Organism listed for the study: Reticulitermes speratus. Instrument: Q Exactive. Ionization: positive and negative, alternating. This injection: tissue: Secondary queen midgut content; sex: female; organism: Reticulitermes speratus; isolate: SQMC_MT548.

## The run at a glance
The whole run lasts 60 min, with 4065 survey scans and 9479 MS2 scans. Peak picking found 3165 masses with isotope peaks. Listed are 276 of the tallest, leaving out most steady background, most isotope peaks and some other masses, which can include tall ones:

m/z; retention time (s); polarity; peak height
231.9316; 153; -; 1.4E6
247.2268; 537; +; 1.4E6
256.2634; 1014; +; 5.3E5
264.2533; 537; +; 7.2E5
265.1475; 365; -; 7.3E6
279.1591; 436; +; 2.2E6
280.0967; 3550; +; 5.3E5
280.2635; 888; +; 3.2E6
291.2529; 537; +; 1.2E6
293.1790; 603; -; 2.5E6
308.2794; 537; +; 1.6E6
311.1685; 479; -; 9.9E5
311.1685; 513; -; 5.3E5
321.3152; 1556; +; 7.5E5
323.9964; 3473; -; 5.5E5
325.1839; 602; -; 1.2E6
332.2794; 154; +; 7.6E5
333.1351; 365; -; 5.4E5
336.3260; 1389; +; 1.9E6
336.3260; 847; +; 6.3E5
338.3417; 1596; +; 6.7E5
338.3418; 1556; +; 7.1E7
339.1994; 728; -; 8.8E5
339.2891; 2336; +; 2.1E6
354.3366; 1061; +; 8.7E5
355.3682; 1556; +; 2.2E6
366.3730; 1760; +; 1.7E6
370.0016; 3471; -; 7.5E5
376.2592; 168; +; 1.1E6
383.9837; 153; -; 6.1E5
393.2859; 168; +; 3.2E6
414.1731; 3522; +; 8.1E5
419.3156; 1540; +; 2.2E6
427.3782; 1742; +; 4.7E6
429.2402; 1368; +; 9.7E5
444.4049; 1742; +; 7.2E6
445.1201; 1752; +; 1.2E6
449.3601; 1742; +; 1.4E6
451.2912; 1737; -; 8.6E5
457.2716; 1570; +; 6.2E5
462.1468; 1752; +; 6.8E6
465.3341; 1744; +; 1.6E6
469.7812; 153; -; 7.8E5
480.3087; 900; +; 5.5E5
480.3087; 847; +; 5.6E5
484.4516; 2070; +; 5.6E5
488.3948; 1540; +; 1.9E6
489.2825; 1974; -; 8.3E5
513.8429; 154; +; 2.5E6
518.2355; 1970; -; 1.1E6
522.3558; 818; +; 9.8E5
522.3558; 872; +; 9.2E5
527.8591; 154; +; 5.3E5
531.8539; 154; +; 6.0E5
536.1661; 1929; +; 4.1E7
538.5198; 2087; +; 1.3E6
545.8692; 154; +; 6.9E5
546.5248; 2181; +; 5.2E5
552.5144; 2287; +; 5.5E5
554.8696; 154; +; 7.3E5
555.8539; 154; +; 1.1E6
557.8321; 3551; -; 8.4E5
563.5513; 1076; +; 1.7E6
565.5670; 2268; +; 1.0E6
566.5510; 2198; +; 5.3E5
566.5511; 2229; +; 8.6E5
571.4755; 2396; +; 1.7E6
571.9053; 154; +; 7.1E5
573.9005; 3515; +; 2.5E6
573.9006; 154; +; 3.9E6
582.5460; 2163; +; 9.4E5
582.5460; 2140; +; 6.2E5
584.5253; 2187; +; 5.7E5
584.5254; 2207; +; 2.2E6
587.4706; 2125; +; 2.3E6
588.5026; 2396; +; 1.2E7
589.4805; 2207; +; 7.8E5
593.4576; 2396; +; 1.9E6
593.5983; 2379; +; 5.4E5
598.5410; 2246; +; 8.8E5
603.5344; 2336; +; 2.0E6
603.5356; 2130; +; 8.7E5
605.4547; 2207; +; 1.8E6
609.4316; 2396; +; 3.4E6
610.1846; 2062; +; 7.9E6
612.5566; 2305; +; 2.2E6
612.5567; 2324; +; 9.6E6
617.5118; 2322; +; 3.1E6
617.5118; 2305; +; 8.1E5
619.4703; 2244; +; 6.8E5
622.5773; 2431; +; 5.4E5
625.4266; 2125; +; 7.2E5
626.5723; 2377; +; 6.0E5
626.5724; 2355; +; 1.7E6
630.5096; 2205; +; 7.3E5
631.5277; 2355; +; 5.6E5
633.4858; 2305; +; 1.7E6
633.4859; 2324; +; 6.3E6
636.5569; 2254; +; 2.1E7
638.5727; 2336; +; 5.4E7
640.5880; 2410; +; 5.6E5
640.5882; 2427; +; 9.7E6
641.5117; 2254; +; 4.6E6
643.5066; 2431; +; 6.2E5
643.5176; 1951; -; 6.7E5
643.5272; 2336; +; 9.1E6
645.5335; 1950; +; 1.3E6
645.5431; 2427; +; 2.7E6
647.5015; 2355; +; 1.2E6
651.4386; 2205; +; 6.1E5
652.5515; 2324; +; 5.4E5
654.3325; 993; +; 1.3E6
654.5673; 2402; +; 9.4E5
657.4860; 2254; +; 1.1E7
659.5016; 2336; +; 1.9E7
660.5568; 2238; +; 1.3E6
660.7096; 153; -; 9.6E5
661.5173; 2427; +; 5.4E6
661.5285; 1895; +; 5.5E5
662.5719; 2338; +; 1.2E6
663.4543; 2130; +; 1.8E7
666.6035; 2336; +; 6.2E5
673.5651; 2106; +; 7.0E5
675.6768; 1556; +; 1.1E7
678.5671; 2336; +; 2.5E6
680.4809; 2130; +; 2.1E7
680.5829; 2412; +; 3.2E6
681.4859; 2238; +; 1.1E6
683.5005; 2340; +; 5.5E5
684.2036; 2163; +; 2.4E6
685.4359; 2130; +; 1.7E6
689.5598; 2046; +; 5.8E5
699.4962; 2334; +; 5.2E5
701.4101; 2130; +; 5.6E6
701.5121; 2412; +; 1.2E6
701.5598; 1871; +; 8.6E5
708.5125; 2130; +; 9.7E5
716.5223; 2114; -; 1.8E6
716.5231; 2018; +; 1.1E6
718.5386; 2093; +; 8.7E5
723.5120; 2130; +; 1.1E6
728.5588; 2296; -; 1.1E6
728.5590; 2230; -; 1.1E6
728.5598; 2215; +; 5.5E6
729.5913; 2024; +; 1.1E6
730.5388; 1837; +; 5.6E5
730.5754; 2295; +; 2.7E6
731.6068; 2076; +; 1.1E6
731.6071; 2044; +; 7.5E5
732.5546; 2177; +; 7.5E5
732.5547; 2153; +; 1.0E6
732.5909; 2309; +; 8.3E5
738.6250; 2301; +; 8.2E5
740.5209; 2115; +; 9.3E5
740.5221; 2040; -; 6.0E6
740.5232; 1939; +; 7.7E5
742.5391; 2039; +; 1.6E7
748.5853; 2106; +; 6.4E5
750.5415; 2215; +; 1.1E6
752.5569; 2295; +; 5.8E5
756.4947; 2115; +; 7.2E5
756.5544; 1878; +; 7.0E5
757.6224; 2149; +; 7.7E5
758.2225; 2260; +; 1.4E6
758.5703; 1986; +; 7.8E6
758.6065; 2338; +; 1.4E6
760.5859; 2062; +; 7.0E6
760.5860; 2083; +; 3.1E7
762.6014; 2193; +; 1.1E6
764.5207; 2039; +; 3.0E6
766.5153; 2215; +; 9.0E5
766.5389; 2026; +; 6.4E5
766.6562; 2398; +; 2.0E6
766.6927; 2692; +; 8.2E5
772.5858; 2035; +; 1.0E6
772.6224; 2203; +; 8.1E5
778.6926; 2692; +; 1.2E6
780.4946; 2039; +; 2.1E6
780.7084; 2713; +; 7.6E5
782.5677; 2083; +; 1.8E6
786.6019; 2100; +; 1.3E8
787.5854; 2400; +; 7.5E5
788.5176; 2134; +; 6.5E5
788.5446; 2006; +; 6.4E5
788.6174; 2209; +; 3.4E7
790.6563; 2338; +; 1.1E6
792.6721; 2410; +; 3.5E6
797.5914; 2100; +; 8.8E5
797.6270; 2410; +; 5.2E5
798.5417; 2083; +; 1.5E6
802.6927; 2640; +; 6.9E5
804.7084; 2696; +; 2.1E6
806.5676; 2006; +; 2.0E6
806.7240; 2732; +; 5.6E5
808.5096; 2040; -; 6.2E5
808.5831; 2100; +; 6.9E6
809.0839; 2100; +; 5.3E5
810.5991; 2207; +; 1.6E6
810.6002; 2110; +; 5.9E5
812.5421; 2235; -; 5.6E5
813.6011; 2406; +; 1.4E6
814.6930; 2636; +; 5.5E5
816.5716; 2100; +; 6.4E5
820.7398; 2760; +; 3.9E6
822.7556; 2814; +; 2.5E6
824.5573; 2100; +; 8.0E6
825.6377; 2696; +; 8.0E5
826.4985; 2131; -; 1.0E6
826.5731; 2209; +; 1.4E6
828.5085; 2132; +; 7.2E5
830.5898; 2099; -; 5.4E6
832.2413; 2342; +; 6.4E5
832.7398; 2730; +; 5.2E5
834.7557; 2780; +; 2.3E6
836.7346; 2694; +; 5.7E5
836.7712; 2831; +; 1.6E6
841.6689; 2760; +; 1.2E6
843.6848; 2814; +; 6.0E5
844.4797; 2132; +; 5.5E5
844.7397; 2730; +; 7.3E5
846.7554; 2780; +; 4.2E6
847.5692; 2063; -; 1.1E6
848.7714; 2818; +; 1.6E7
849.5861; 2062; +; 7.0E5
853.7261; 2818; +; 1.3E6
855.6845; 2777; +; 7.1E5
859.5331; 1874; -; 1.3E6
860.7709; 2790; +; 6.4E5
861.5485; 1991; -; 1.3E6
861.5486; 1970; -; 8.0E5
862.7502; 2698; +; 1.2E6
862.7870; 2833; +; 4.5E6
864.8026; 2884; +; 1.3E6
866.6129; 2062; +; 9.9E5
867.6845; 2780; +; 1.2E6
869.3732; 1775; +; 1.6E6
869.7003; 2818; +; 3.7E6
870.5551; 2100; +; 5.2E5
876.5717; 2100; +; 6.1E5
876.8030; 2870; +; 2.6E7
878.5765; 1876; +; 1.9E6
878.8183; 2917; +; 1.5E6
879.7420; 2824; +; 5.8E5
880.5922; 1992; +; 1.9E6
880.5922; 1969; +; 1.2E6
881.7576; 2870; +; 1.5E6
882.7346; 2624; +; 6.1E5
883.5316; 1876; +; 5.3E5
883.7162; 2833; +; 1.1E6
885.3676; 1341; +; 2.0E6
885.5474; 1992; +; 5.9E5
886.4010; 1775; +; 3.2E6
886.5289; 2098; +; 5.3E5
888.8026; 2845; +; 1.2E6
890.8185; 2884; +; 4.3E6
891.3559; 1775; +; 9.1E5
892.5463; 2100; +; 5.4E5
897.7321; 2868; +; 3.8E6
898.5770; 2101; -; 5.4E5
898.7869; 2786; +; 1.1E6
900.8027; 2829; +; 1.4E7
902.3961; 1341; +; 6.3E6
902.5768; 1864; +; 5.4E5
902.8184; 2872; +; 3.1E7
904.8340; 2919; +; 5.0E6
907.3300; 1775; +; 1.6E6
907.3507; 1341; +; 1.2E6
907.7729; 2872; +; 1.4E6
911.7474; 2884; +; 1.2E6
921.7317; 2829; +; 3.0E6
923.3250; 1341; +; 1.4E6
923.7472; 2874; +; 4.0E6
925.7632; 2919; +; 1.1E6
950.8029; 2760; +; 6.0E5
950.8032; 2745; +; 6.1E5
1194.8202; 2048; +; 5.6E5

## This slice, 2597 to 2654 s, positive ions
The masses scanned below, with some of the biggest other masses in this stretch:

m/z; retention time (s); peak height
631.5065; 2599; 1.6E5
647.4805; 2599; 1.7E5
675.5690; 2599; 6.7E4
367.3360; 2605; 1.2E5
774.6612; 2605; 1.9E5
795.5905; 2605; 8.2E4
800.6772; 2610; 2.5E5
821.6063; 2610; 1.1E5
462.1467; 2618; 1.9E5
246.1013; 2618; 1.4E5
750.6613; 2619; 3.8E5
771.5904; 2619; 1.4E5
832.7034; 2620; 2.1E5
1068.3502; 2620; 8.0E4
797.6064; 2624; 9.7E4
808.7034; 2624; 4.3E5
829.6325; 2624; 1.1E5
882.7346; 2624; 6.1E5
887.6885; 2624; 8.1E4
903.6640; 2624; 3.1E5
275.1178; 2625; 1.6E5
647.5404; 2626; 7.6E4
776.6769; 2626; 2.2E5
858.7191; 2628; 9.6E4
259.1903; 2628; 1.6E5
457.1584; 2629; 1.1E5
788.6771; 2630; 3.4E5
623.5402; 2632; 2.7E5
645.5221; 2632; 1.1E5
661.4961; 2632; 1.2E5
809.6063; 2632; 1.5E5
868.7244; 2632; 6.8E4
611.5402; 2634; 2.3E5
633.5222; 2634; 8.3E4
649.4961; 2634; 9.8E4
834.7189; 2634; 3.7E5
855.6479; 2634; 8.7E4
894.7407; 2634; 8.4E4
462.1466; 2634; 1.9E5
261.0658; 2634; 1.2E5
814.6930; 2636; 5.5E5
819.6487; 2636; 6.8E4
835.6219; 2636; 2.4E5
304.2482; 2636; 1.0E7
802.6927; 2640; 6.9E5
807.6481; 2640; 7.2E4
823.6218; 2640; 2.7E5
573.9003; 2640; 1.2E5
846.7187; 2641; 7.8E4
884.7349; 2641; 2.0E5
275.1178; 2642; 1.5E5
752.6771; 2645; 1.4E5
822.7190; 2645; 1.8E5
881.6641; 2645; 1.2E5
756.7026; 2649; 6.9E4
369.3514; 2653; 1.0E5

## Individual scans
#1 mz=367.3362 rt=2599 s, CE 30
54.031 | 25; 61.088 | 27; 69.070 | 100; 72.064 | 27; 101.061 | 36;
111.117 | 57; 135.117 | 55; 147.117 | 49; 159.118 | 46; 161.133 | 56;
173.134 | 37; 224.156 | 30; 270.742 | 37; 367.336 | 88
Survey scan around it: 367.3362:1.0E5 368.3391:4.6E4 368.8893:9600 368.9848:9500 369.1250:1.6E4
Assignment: Candidate ion formulas, none certain: C27H43+, score 0.85. If C27H43+: fragments: 161.133 C12H17+, 159.118 C12H15+, 147.117 C11H15+, 135.117 C10H15+, 111.117 C8H15+, 69.070 C5H9+.

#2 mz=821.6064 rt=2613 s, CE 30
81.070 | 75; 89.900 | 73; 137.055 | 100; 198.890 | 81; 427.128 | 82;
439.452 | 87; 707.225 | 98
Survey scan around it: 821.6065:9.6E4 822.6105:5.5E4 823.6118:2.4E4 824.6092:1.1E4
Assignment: Ion formula probably C50H86KO6+. Another ion of the same compound would help confirm this. Some main peaks are unassigned, so the spectrum may be mixed.

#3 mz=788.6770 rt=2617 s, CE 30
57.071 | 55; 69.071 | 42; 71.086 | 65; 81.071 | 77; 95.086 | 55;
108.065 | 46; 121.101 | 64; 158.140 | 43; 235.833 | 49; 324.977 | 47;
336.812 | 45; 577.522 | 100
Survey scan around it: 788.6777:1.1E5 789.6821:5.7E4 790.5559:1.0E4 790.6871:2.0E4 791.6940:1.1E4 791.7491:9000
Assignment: Ion formula probably C49H90NO6+.
Fragment ions:
  57.071 C4H9+
  69.071 C5H9+
  71.086 C5H11+
  81.071 C6H9+
  95.086 C7H11+
  121.101 C9H13+
  577.522 C37H69O4+

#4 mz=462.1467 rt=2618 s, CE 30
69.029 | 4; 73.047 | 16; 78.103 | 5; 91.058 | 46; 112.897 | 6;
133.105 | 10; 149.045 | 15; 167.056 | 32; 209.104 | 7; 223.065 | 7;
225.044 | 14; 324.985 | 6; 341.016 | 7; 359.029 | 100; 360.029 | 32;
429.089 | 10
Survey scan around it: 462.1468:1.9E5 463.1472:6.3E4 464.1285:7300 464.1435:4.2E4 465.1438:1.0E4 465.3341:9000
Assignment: Reads as siloxane background ion.

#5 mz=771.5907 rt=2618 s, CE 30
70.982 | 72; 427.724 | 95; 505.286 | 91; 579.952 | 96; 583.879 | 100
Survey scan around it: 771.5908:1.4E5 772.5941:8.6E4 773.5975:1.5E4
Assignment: Ion formula C46H84KO6+; adduct and structure open. Another ion of the same compound would help confirm this. Some main peaks are unassigned, so the spectrum may be mixed.

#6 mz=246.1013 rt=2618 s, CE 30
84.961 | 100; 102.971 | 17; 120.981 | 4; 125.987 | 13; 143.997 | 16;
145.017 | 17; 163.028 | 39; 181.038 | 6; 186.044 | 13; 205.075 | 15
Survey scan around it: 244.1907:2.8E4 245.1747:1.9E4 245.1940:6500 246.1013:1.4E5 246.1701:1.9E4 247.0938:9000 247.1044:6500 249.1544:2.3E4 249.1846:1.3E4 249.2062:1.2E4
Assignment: Likely calcium adduct ion: CaC9H20NO4+.

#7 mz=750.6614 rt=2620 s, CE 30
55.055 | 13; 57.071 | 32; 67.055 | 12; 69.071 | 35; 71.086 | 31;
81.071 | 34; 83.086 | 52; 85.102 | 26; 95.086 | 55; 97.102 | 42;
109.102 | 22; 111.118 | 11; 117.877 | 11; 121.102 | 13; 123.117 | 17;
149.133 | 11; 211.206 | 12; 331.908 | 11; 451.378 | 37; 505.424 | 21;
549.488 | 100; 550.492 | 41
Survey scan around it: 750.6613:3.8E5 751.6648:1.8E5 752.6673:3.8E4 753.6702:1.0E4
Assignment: Lipid: TG 43:2 (C46H84O6, [M+NH4]+).
Fragment ions:
  55.055 C4H7+
  57.071 C4H9+
  67.055 C5H7+
  69.071 C5H9+
  71.086 C5H11+
  81.071 C6H9+
  83.086 C6H11+
  85.102 C6H13+
  95.086 C7H11+
  97.102 C7H13+
  109.102 C8H13+
  111.118 C8H15+
  121.102 C9H13+
  123.117 C9H15+
  149.133 C11H17+
  211.206 C14H27O+
  549.488 C35H65O4+

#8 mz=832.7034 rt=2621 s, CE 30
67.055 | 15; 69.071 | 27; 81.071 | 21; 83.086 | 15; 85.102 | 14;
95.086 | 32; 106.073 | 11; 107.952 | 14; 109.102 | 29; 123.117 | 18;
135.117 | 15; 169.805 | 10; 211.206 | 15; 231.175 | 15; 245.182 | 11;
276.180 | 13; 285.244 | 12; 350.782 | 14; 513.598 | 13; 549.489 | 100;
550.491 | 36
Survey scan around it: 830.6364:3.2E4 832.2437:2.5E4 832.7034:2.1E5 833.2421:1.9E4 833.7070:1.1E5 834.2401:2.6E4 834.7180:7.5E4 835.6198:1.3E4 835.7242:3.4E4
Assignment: Unknown.

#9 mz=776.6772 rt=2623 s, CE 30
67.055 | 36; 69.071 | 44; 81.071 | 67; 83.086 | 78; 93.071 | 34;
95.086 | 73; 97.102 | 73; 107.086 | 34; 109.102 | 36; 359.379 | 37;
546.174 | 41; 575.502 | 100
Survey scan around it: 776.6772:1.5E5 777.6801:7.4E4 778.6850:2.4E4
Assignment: Ion formula C48H90NO6+; adduct and structure open.
Fragment ions:
  67.055 C5H7+
  69.071 C5H9+
  81.071 C6H9+
  83.086 C6H11+
  95.086 C7H11+
  97.102 C7H13+
  107.086 C8H11+
  109.102 C8H13+

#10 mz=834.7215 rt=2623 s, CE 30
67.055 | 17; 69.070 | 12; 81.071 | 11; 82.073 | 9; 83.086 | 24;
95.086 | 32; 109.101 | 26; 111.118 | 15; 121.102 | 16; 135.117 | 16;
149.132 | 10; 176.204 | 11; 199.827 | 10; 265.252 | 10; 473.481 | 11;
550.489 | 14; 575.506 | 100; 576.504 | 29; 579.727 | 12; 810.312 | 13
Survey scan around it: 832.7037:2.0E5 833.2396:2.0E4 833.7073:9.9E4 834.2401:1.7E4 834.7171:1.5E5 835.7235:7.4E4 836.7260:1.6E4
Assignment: No confident match or formula.

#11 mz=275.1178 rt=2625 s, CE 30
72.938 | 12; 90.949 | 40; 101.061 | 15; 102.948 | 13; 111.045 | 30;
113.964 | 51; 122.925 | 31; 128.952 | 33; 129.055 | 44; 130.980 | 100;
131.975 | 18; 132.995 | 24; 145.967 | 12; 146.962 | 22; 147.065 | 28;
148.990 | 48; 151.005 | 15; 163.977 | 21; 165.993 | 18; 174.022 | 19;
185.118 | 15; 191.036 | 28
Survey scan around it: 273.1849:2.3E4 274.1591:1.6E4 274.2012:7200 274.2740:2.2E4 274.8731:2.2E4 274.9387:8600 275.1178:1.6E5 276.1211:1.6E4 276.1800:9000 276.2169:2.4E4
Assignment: Likely iron adduct ion: FeC11H25NO3+.

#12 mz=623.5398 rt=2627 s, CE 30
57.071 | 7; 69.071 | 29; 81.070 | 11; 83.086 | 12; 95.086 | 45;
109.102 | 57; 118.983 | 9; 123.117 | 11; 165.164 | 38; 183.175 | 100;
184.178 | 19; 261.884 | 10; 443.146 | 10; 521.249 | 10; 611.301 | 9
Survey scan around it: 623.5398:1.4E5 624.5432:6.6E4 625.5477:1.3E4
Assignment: Formula only (level 4): C42H70O3, [M+H]+.
Fragment ions:
  57.071 C4H9+
  69.071 C5H9+
  81.070 C6H9+
  83.086 C6H11+
  95.086 C7H11+
  109.102 C8H13+
  123.117 C9H15+
  165.164 C12H21+
  183.175 C12H23O+

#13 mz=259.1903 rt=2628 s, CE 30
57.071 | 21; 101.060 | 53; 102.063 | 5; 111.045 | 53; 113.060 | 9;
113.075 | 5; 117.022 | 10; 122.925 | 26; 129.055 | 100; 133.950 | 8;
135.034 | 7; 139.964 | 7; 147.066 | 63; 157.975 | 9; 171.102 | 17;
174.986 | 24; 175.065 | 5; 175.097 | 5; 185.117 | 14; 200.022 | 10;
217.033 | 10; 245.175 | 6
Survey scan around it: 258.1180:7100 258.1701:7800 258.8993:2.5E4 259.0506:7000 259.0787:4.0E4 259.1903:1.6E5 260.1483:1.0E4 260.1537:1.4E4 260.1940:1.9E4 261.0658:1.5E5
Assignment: Tentatively dibutyladipate, CCCCOC(=O)CCCCC(=O)OCCCC (C14H26O4, [M+H]+). Likely class: Fatty Acyls.
Candidates for C14H26O4 [M+H]+, with the chance of each:
  dibutyladipate, CCCCOC(=O)CCCCC(=O)OCCCC (0.55)
  Diisobutyl adipate, CC(C)COC(=O)CCCCC(=O)OCC(C)C (0.19)
  something else (0.26)
Fragment ions:
  57.071 C4H9+
  101.060 C5H9O2+
  111.045 C6H7O2+
  113.060 C6H9O2+
  129.055 C6H9O3+
  147.066 C6H11O4+
  171.102 C9H15O3+
  175.097 C8H15O4+
  185.117 C10H17O3+
  245.175 C13H25O4+

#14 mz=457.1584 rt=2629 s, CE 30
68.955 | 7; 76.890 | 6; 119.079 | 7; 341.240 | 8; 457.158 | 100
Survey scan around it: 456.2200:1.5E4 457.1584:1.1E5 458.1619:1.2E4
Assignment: Ion formula probably C21H26N2NaO8+. Another ion of the same compound would help confirm this.

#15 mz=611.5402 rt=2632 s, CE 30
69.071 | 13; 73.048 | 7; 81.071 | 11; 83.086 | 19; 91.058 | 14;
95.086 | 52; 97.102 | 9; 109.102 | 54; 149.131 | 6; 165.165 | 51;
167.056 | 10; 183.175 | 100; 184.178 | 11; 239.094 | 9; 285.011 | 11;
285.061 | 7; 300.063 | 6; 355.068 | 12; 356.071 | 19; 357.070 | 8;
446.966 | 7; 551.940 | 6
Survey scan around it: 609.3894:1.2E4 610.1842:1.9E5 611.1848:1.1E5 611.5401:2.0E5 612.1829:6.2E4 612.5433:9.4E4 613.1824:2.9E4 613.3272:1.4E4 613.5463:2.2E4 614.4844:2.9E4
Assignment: Candidate ion formulas, none certain: C41H71O3+, score 0.86. Top candidate: [M+H]+ of C41H70O3. If C41H71O3+: fragments: 183.175 C12H23O+, 165.165 C12H21+, 109.102 C8H13+, 97.102 C7H13+, 95.086 C7H11+, 83.086 C6H11+, 81.071 C6H9+, 69.071 C5H9+.

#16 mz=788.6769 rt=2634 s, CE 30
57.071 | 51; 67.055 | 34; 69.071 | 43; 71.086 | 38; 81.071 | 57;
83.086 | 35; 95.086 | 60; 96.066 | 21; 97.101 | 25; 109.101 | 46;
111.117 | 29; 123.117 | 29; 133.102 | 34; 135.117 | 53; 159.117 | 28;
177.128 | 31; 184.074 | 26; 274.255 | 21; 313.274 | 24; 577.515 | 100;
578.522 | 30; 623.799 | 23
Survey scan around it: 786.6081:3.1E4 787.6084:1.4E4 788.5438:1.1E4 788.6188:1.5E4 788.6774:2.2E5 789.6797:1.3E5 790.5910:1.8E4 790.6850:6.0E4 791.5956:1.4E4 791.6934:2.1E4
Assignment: Ion formula C49H90NO6+; adduct and structure open.
Fragment ions:
  57.071 C4H9+
  67.055 C5H7+
  69.071 C5H9+
  71.086 C5H11+
  81.071 C6H9+
  83.086 C6H11+
  95.086 C7H11+
  97.101 C7H13+
  109.101 C8H13+
  111.117 C8H15+
  123.117 C9H15+
  133.102 C10H13+
  135.117 C10H15+
  159.117 C12H15+
  177.128 C12H17O+
  274.255 C19H32N+
  313.274 C19H37O3+

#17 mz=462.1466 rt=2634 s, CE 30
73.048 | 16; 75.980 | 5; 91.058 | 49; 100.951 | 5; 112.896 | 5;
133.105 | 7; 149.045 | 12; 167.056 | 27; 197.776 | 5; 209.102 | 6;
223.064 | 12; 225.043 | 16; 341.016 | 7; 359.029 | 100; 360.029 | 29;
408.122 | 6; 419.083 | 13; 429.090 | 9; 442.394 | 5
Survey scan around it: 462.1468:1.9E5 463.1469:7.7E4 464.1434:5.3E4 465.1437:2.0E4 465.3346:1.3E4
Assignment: Reads as siloxane background ion.

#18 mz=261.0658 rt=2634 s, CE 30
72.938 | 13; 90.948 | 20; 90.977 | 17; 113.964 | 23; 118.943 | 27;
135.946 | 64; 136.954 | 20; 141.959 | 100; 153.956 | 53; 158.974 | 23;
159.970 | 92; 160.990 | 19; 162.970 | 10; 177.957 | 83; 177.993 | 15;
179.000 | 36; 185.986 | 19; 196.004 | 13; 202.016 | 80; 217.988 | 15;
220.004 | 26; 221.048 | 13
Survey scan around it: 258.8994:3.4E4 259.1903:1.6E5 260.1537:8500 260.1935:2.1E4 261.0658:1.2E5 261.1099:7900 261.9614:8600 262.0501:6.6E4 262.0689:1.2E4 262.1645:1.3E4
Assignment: Likely iron adduct ion: FeC9H19NO4+.

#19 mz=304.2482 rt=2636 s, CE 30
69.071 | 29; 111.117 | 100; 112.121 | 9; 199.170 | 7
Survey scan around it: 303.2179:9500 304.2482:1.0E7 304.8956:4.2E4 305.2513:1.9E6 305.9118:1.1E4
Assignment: [M+NH4]+ of C16H30O4, probably 2,2,4-Trimethyl-1,3-pentadienol diisobutyrate, CC(C)C(=O)OCC(C)(C)C(OC(=O)C(C)C)C(C)C.
Candidates for C16H30O4 [M+NH4]+, with the chance of each:
  2,2,4-Trimethyl-1,3-pentadienol diisobutyrate, CC(C)C(=O)OCC(C)(C)C(OC(=O)C(C)C)C(C)C (0.87)
  (3-butanoyloxy-2,2,4-trimethylpentyl) butanoate, CCCC(=O)OCC(C)(C)C(OC(=O)CCC)C(C)C (0.04)
  something else (0.09)
Fragment ions:
  69.071 C5H9+
  111.117 C8H15+
  199.170 C12H23O2+

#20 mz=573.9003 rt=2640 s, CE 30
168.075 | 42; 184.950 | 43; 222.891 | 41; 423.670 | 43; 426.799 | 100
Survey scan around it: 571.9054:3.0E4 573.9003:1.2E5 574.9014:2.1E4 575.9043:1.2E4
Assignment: Reads as inorganic or metal-containing ion.

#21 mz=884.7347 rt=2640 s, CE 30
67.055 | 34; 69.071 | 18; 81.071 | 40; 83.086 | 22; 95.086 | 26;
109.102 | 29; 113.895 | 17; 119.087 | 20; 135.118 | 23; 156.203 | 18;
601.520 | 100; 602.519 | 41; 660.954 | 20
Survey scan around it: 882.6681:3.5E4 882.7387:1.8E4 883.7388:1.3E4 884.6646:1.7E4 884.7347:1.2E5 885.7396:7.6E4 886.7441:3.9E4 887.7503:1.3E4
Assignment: Unknown.

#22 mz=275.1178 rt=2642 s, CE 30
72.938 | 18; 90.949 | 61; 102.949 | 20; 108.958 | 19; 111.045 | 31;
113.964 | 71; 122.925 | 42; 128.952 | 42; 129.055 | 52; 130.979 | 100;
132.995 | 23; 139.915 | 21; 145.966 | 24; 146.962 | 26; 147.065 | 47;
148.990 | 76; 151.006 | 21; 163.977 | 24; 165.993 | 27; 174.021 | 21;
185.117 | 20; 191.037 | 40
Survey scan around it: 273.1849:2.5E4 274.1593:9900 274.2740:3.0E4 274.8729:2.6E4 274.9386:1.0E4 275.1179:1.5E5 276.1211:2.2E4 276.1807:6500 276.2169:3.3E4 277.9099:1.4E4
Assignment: Likely iron adduct ion: FeC11H25NO3+.

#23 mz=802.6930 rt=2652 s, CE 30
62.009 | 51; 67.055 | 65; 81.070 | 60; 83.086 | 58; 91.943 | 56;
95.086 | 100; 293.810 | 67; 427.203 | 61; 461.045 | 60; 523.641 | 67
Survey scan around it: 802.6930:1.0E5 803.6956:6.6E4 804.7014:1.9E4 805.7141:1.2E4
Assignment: Ion formula probably C50H92NO6+. A better scan would help confirm this.

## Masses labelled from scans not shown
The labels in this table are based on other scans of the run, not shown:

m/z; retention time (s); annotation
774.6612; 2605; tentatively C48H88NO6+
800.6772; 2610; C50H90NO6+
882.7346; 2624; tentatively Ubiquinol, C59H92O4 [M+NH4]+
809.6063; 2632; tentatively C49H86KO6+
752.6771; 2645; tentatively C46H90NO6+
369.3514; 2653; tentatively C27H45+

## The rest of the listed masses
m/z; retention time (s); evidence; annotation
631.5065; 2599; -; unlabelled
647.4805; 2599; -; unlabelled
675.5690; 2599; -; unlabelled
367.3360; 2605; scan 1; unlabelled
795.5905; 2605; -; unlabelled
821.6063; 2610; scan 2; tentatively C50H86KO6+ (the spectrum may be mixed)
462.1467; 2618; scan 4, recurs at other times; probably a siloxane background ion (perhaps background, or a peak's tail)
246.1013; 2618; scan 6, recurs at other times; probably a calcium adduct ion (perhaps background, or a peak's tail)
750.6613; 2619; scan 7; TG 43:2, C46H84O6 [M+NH4]+
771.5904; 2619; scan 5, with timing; probably [M+K]+ of the molecule that gives 750.6613 (TG 43:2)
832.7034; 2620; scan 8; unlabelled
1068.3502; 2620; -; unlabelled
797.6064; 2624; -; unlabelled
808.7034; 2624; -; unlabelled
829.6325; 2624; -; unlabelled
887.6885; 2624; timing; probably [M+Na]+ of the molecule that gives 882.7346 (tentatively Ubiquinol)
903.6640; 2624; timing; probably [M+K]+ of the molecule that gives 882.7346 (tentatively Ubiquinol)
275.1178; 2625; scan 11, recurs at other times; probably an iron adduct ion (perhaps background, or a peak's tail)
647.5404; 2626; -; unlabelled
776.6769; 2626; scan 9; C48H90NO6+
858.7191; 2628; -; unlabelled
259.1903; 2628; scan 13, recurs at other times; tentatively dibutyladipate, C14H26O4 [M+H]+, usually a lab contaminant (perhaps background, or a peak's tail)
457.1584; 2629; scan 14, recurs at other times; tentatively C21H26N2NaO8+ (perhaps background, or a peak's tail)
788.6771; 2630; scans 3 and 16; tentatively C49H90NO6+
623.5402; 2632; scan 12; probably C42H70O3 [M+H]+
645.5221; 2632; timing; probably [M+Na]+ of the molecule that gives 623.5402 (C42H70O3)
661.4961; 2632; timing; probably [M+K]+ of the molecule that gives 623.5402 (C42H70O3)
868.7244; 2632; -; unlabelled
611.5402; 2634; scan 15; unlabelled
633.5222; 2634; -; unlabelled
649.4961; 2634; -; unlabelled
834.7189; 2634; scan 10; unlabelled
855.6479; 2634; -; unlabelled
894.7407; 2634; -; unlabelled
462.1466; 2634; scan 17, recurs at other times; probably a siloxane background ion (perhaps background, or a peak's tail)
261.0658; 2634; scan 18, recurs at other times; probably an iron adduct ion (perhaps background, or a peak's tail)
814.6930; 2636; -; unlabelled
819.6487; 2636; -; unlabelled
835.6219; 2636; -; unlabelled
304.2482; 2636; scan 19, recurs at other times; likely 2,2,4-Trimethyl-1,3-pentadienol diisobutyrate, C16H30O4 [M+NH4]+, usually a lab contaminant (perhaps background, or a peak's tail)
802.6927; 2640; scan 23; tentatively C50H92NO6+, which with 807.6481 and 823.6218 fits [M+NH4]+ of C50H88O6
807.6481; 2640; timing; probably [M+Na]+ of the molecule that gives 802.6927 (tentatively C50H88O6)
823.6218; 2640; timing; probably [M+K]+ of the molecule that gives 802.6927 (tentatively C50H88O6)
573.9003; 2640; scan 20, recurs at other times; probably an inorganic or metal-containing ion (perhaps background, or a peak's tail)
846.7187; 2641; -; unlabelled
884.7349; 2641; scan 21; unlabelled
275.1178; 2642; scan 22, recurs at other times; probably an iron adduct ion (perhaps background, or a peak's tail)
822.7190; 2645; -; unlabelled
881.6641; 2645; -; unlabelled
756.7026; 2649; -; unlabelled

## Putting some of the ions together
- At 2619 s, 2 masses probably come from one molecule, TG 43:2 (C46H84O6): 750.6613 [M+NH4]+ and 771.5904 [M+K]+.
- At 2624 s, 3 masses probably come from one molecule, tentatively Ubiquinol (C59H92O4): 882.7346 [M+NH4]+, 887.6885 [M+Na]+ and 903.6640 [M+K]+.
- At 2632 s, 3 masses probably come from one molecule, C42H70O3: 623.5402 [M+H]+, 645.5221 [M+Na]+ and 661.4961 [M+K]+.
- At 2640 s, 3 masses probably come from one molecule, C50H88O6: 802.6927 [M+NH4]+, 807.6481 [M+Na]+ and 823.6218 [M+K]+.